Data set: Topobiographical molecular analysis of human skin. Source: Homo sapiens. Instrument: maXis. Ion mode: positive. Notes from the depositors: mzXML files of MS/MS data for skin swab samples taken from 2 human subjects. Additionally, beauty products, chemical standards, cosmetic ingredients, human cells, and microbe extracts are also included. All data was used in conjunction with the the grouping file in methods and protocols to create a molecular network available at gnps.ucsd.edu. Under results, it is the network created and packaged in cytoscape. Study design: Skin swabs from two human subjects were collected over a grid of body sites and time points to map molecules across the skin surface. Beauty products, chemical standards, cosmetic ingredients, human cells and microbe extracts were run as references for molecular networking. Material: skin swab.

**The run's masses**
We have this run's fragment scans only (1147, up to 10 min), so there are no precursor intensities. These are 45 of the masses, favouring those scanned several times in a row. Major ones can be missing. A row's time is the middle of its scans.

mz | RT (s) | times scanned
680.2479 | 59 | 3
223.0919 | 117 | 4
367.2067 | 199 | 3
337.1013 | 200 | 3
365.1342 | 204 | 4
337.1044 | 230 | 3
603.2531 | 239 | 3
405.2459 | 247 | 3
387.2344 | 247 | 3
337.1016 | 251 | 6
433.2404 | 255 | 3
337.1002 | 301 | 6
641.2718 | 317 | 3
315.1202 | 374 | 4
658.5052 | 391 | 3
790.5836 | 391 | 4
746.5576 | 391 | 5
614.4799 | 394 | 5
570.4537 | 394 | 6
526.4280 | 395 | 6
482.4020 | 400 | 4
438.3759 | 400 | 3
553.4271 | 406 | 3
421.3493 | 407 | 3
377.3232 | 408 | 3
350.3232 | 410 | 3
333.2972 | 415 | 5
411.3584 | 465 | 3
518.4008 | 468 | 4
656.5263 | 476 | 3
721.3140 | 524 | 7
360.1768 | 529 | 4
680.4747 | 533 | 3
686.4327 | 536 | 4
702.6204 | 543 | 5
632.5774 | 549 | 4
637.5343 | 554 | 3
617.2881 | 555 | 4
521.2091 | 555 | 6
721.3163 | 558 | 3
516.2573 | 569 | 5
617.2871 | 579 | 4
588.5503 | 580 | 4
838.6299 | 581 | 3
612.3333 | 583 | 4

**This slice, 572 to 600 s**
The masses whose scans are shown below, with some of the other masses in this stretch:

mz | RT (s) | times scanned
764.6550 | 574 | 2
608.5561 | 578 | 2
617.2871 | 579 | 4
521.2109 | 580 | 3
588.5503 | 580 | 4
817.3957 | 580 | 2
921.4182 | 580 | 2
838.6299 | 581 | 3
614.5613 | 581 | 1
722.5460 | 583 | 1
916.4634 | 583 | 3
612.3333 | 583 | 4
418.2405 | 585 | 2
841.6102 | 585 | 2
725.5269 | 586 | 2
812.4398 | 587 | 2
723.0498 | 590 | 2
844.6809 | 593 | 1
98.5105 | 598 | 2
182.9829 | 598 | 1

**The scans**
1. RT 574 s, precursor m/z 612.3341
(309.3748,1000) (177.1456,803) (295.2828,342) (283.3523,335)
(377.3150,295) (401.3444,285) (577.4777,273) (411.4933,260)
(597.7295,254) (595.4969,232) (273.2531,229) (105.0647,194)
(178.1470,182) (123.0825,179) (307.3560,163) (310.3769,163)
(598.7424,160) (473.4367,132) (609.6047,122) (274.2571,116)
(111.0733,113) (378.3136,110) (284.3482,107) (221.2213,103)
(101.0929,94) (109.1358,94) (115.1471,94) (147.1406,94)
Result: Ion formula probably C31H50NO11+. This scan alone may not settle the call. Some main peaks are unassigned, so the spectrum may be mixed.

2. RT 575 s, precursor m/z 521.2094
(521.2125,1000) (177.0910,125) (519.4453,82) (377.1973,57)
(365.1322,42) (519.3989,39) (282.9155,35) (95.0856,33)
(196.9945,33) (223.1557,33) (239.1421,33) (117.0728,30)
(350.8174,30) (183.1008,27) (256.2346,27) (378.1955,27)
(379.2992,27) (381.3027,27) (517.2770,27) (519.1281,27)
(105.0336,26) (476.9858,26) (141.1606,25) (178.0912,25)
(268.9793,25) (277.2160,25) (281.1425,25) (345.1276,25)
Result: Ion formula probably C28H34NaO8+. This ion alone may not settle the call.

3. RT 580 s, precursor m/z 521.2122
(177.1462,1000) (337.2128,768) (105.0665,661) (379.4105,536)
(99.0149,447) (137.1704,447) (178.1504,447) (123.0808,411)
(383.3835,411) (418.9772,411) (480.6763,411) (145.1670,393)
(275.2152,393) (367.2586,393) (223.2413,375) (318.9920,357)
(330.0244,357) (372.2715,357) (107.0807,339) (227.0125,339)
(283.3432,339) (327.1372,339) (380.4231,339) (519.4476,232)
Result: Ion formula probably C28H34NaO8+. This ion alone may not settle the call.

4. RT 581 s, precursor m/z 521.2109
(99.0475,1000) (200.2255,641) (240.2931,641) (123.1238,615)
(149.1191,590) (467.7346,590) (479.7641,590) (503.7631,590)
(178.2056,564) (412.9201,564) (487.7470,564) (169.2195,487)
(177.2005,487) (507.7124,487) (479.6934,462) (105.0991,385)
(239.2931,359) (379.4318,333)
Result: Ion formula probably C28H34NaO8+. This ion alone may not settle the call.

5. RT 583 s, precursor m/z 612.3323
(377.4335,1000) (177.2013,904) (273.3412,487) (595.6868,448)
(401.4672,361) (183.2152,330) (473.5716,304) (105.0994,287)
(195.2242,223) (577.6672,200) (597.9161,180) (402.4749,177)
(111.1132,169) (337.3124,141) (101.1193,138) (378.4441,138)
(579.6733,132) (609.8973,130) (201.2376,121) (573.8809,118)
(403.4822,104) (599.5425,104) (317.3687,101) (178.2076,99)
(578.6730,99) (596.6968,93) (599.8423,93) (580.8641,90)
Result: Ion formula probably C31H50NO11+. This scan alone may not settle the call. Some main peaks are unassigned, so the spectrum may be mixed.

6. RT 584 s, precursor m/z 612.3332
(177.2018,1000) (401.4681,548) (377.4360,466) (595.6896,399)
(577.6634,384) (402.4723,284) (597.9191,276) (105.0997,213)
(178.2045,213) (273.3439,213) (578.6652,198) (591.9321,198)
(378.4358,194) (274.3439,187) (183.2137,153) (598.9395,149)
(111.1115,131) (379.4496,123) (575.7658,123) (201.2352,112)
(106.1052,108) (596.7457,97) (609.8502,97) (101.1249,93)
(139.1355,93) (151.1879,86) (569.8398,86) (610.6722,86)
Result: Ion formula probably C31H50NO11+. This scan alone may not settle the call. Some main peaks are unassigned, so the spectrum may be mixed.

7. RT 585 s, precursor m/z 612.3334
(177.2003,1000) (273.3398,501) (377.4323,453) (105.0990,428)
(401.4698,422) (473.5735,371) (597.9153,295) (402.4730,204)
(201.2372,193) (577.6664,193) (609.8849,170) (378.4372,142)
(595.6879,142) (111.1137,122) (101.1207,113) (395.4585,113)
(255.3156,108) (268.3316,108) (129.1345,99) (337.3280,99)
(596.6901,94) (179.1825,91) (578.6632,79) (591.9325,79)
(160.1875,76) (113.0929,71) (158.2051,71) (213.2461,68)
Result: Ion formula probably C31H50NO11+. This scan alone may not settle the call. Some main peaks are unassigned, so the spectrum may be mixed.

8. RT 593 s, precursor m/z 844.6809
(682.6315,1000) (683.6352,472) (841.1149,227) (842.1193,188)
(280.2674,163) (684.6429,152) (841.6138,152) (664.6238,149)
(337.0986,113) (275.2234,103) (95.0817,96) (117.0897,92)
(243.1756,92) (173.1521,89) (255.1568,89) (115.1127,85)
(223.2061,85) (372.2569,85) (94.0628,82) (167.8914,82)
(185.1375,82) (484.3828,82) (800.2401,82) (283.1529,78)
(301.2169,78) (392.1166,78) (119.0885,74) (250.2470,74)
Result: Ion formula probably C48H94NO10+. This scan alone may not settle the call. Confidence 0.73.
Annotated peaks:
684.6429 = C42H86NO5+
682.6315 = C42H84NO5+
664.6238 = C42H82NO4+
301.2169 = C20H29O2+
283.1529 = C15H23O5+
255.1568 = C14H23O4+
243.1756 = C17H23O+
223.2061 = C15H27O+
173.1521 = C10H21O2+
117.0897 = C6H13O2+
115.1127 = C7H15O+
94.0628 = C6H8N+

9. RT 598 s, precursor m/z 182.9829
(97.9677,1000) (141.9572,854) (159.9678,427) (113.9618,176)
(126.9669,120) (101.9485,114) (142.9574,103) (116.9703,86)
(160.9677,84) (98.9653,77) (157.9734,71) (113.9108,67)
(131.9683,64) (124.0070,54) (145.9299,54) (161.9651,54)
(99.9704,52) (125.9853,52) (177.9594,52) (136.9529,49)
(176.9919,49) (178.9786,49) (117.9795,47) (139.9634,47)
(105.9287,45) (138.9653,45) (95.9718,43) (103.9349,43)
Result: Likely inorganic or metal-containing ion. This scan alone may not settle the call. Confidence 0.64.

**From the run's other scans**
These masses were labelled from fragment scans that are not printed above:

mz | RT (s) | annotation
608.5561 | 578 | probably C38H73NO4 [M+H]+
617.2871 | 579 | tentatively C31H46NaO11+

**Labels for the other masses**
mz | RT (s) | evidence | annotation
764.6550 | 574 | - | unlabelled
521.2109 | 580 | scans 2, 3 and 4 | tentatively C28H34NaO8+
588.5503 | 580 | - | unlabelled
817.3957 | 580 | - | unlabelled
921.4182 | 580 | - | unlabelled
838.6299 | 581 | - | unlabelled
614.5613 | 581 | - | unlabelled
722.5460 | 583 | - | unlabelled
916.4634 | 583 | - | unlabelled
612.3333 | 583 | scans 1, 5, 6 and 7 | tentatively C31H50NO11+ (the spectrum may be mixed)
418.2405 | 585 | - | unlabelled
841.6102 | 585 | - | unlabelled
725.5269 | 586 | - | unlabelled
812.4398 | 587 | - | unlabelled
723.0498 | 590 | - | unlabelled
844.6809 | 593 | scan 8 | tentatively C48H94NO10+
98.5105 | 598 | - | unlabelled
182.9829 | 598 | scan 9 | probably an inorganic or metal-containing ion